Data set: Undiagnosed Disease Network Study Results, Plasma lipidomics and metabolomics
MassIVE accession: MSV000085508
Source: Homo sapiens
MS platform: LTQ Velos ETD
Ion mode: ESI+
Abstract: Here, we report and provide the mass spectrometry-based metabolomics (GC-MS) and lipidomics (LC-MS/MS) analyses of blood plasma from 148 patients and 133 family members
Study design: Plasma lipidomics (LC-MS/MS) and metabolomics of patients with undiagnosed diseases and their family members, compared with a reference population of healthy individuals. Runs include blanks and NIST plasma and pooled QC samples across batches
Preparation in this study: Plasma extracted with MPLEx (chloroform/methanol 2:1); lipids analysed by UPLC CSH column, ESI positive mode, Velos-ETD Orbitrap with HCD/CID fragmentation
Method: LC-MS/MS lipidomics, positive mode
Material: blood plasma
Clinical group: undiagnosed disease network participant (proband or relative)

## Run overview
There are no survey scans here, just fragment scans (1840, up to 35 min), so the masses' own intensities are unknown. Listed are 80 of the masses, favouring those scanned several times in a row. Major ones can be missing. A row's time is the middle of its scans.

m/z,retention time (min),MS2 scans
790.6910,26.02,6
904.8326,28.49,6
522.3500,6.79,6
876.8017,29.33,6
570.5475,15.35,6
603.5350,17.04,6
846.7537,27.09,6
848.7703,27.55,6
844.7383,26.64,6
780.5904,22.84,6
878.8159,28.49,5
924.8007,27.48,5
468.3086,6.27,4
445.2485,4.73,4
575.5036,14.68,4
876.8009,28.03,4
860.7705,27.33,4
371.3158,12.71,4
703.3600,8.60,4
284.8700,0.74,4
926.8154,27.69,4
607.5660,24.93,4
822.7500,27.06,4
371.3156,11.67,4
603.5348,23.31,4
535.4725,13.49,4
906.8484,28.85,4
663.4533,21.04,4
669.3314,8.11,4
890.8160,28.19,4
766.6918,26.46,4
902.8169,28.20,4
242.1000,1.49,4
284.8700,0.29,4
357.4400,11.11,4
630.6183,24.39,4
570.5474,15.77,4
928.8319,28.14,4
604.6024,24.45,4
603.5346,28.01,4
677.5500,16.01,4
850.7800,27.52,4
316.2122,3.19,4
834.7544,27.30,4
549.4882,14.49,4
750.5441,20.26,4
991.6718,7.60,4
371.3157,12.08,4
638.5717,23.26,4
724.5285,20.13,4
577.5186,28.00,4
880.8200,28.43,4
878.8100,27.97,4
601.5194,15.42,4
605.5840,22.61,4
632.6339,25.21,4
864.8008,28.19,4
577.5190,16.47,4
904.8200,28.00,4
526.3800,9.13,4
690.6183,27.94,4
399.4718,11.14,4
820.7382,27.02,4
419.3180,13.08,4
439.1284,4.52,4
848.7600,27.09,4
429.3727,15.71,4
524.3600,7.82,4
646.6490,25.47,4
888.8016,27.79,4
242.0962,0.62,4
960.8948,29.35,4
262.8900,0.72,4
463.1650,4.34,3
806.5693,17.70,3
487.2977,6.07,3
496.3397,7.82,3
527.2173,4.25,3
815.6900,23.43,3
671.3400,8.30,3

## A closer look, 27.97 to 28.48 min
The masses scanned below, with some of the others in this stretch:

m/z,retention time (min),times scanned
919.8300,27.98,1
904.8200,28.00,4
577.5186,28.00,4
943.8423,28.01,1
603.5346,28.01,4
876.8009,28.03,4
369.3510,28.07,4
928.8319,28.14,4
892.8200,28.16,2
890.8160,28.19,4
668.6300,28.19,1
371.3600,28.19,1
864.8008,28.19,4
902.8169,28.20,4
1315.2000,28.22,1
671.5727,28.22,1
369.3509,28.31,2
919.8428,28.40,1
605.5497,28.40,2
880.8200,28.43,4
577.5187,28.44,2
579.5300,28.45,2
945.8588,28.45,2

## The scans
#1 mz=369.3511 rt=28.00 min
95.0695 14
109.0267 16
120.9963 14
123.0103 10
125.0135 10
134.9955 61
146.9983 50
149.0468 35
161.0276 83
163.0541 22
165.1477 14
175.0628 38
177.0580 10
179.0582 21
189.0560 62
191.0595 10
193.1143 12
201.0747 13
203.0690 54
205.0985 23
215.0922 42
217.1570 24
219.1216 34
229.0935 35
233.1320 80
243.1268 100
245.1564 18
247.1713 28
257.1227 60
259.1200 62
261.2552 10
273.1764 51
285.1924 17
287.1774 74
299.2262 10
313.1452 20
Ion formula C27H45+; adduct and structure open. This scan alone may not settle the call. Some main peaks are unassigned, so the spectrum may be mixed.

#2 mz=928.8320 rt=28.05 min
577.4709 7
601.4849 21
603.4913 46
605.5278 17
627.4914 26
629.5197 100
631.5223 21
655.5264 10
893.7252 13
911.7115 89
Ion formula C59H110NO6+; adduct and structure open. This scan alone may not settle the call.

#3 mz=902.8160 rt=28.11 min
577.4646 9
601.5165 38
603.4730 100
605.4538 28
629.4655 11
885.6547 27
Ion formula probably C57H108NO6+. Some main peaks are unassigned, so the spectrum may be mixed.

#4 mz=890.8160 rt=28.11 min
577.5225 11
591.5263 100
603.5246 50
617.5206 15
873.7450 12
Ion formula C56H108NO6+; adduct and structure open.

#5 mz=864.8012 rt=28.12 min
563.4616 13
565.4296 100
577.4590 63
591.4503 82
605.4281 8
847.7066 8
Ion formula probably C54H106NO6+. This scan alone may not settle the call. Some main peaks are unassigned, so the spectrum may be mixed.

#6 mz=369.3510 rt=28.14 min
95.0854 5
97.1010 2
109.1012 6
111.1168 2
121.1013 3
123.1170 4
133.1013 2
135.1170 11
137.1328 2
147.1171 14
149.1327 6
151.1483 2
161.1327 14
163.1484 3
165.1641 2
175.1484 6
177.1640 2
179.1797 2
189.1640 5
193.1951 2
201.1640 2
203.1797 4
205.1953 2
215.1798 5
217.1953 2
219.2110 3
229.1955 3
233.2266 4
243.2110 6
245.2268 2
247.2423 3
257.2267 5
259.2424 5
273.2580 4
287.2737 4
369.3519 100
Ion formula C27H45+; adduct and structure open. Confidence 1.00.
Peak assignments: 95.0854 C7H11+; 97.1010 C7H13+; 109.1012 C8H13+; 111.1168 C8H15+; 121.1013 C9H13+; 123.1170 C9H15+; 133.1013 C10H13+; 135.1170 C10H15+; 137.1328 C10H17+; 147.1171 C11H15+; 149.1327 C11H17+; 151.1483 C11H19+; 161.1327 C12H17+; 163.1484 C12H19+; 165.1641 C12H21+; 175.1484 C13H19+; 177.1640 C13H21+; 179.1797 C13H23+; 189.1640 C14H21+; 193.1951 C14H25+; 201.1640 C15H21+; 203.1797 C15H23+; 205.1953 C15H25+; 215.1798 C16H23+; 217.1953 C16H25+; 219.2110 C16H27+; 229.1955 C17H25+; 233.2266 C17H29+; 243.2110 C18H27+; 245.2268 C18H29+; 247.2423 C18H31+; 257.2267 C19H29+; 259.2424 C19H31+; 273.2580 C20H33+ (C7H12 lost); 287.2737 C21H35+ (C6H10 lost); 369.3519 C27H45+ (precursor)

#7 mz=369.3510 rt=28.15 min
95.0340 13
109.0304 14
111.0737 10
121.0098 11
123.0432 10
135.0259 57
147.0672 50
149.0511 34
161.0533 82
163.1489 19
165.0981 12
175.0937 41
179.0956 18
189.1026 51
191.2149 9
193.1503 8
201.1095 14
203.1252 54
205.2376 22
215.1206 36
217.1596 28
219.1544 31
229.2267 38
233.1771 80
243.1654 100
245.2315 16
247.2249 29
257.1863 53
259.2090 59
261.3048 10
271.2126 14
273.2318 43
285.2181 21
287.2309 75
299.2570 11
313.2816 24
Ion formula C27H45+; adduct and structure open. This scan alone may not settle the call. Some main peaks are unassigned, so the spectrum may be mixed.

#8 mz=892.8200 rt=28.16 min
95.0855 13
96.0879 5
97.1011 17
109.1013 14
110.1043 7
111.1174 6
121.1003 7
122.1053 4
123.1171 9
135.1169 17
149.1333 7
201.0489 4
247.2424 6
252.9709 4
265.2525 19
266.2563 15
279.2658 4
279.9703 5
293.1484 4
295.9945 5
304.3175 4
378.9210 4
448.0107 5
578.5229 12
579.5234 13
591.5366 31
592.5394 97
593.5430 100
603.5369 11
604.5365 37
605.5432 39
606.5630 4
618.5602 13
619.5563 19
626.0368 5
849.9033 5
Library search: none. No formula scored well. Fragments with one fitting formula: 135.1169 C10H15+, 123.1171 C9H15+, 111.1174 C8H15+, 109.1013 C8H13+, 97.1011 C7H13+, 95.0855 C7H11+.

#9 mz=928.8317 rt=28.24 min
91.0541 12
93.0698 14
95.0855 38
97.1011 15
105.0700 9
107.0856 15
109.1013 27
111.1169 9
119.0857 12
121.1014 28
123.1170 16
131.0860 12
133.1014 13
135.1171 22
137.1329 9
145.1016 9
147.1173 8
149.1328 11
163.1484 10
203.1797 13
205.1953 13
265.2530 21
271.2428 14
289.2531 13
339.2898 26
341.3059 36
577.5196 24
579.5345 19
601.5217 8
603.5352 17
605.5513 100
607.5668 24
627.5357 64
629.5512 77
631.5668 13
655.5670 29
triacylglycerol; TG 56:4; C59H106O6; [M+NH4]+.
Peak assignments: 91.0541 C7H7+; 93.0698 C7H9+; 95.0855 C7H11+; 97.1011 C7H13+; 105.0700 C8H9+; 107.0856 C8H11+; 109.1013 C8H13+; 111.1169 C8H15+; 119.0857 C9H11+; 121.1014 C9H13+; 123.1170 C9H15+; 131.0860 C10H11+; 133.1014 C10H13+; 135.1171 C10H15+; 137.1329 C10H17+; 145.1016 C11H13+; 147.1173 C11H15+; 149.1328 C11H17+; 163.1484 C12H19+; 203.1797 C15H23+; 205.1953 C15H25+; 265.2530 C18H33O+; 271.2428 C20H31+; 289.2531 C20H33O+; 339.2898 C21H39O3+; 341.3059 C21H41O3+; 577.5196 C37H69O4+; 579.5345 C37H71O4+; 601.5217 C39H69O4+; 603.5352 C39H71O4+; 605.5513 C39H73O4+; 607.5668 C39H75O4+; 627.5357 C41H71O4+; 629.5512 C41H73O4+; 631.5668 C41H75O4+; 655.5670 C43H75O4+

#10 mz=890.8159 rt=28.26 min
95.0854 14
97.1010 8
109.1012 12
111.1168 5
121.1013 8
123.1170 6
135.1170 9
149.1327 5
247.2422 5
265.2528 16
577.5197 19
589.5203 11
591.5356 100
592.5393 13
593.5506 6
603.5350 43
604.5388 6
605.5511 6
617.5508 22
[M+NH4]+ of TG 53:2, C56H104O6 (rule-based lipid annotation).
Peak assignments: 95.0854 C7H11+; 97.1010 C7H13+; 109.1012 C8H13+; 111.1168 C8H15+; 121.1013 C9H13+; 123.1170 C9H15+; 135.1170 C10H15+; 149.1327 C11H17+; 247.2422 C18H31+; 265.2528 C18H33O+; 577.5197 C37H69O4+; 589.5203 C38H69O4+; 591.5356 C38H71O4+; 593.5506 C38H73O4+; 603.5350 C39H71O4+; 605.5511 C39H73O4+; 617.5508 C40H73O4+

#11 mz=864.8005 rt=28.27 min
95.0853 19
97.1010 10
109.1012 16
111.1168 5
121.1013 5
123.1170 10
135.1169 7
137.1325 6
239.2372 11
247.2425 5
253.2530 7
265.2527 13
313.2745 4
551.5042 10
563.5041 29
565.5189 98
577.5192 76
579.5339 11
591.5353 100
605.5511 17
Lipid: TG 51:1 (C54H102O6, [M+NH4]+).
Peak assignments: 95.0853 C7H11+; 97.1010 C7H13+; 109.1012 C8H13+; 111.1168 C8H15+; 121.1013 C9H13+; 123.1170 C9H15+; 135.1169 C10H15+; 137.1325 C10H17+; 239.2372 C16H31O+; 247.2425 C18H31+; 253.2530 C17H33O+; 265.2527 C18H33O+; 313.2745 C19H37O3+; 551.5042 C35H67O4+; 563.5041 C36H67O4+; 565.5189 C36H69O4+; 577.5192 C37H69O4+; 579.5339 C37H71O4+; 591.5353 C38H71O4+; 605.5511 C39H73O4+

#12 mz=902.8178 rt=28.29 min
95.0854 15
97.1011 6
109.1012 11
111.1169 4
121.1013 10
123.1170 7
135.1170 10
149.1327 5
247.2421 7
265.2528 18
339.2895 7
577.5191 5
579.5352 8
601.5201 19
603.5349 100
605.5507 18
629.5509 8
[M+NH4]+ of TG 54:3, C57H104O6 (rule-based lipid annotation).
Peak assignments: 95.0854 C7H11+; 97.1011 C7H13+; 109.1012 C8H13+; 111.1169 C8H15+; 121.1013 C9H13+; 123.1170 C9H15+; 135.1170 C10H15+; 149.1327 C11H17+; 247.2421 C18H31+; 265.2528 C18H33O+; 339.2895 C21H39O3+; 577.5191 C37H69O4+; 579.5352 C37H71O4+; 601.5201 C39H69O4+; 603.5349 C39H71O4+; 605.5507 C39H73O4+; 629.5509 C41H73O4+

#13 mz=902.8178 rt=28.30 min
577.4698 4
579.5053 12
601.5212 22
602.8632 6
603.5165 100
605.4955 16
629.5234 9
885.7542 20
Ion formula C57H108NO6+; adduct and structure open. This scan alone may not settle the call.

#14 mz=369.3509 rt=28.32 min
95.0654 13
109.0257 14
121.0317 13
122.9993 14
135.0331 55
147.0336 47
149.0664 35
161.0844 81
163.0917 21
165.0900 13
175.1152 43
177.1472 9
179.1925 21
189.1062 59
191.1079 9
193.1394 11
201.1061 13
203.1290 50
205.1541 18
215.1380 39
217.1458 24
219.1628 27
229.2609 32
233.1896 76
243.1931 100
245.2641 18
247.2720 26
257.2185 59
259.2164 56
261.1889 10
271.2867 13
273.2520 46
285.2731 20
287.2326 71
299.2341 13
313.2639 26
Ion formula C27H45+; adduct and structure open. This scan alone may not settle the call. Some main peaks are unassigned, so the spectrum may be mixed.

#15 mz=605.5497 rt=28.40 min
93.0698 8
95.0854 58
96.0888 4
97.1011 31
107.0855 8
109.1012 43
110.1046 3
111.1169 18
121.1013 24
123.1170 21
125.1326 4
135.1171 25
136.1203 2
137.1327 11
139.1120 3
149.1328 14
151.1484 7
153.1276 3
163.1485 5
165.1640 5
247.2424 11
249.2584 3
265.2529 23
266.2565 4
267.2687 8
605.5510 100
Ion formula C39H73O4+; adduct and structure open. Confidence 0.96.
Peak assignments: 93.0698 C7H9+; 95.0854 C7H11+; 97.1011 C7H13+; 107.0855 C8H11+; 109.1012 C8H13+; 111.1169 C8H15+; 121.1013 C9H13+; 123.1170 C9H15+; 125.1326 C9H17+; 135.1171 C10H15+; 137.1327 C10H17+; 139.1120 C9H15O+; 149.1328 C11H17+; 151.1484 C11H19+; 153.1276 C10H17O+; 163.1485 C12H19+; 165.1640 C12H21+; 247.2424 C18H31+; 249.2584 C18H33+; 265.2529 C18H33O+; 267.2687 C18H35O+; 605.5510 C39H73O4+ (precursor)

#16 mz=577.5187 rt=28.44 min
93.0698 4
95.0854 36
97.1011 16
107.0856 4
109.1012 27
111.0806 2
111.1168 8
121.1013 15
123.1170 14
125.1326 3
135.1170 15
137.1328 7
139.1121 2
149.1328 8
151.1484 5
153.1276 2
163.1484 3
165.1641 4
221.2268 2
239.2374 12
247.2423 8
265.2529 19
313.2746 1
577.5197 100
Ion formula C37H69O4+; adduct and structure open. Confidence 1.00. Likely class: Glycerolipids.
Peak assignments: 93.0698 C7H9+; 95.0854 C7H11+; 97.1011 C7H13+; 107.0856 C8H11+; 109.1012 C8H13+; 111.0806 C7H11O+; 111.1168 C8H15+; 121.1013 C9H13+; 123.1170 C9H15+; 125.1326 C9H17+; 135.1170 C10H15+; 137.1328 C10H17+; 139.1121 C9H15O+; 149.1328 C11H17+; 151.1484 C11H19+; 153.1276 C10H17O+; 163.1484 C12H19+; 165.1641 C12H21+; 221.2268 C16H29+; 239.2374 C16H31O+; 247.2423 C18H31+; 265.2529 C18H33O+; 313.2746 C19H37O3+; 577.5197 C37H69O4+ (precursor)

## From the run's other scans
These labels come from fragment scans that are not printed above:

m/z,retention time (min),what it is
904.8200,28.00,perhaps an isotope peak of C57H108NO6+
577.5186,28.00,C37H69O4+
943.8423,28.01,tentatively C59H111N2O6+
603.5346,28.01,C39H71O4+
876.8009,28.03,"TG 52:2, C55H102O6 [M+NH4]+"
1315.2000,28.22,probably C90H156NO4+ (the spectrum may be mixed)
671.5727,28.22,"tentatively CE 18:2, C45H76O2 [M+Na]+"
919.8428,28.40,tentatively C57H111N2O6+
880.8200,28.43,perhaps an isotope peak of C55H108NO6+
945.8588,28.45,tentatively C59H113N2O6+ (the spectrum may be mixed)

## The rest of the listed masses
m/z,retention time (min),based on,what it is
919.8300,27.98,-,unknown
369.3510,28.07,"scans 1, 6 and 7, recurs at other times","probably C27H45+ (the spectrum may be mixed) (perhaps background, or a peak's tail)"
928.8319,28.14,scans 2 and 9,"TG 56:4, C59H106O6 [M+NH4]+"
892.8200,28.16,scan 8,unknown
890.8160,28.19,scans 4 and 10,"TG 53:2, C56H104O6 [M+NH4]+"
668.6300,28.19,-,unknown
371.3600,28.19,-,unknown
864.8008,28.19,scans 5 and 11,"TG 51:1, C54H102O6 [M+NH4]+"
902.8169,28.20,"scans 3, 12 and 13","TG 54:3, C57H104O6 [M+NH4]+"
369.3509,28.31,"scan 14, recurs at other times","probably C27H45+ (the spectrum may be mixed) (perhaps background, or a peak's tail)"
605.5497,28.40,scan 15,C39H73O4+
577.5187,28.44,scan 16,C37H69O4+
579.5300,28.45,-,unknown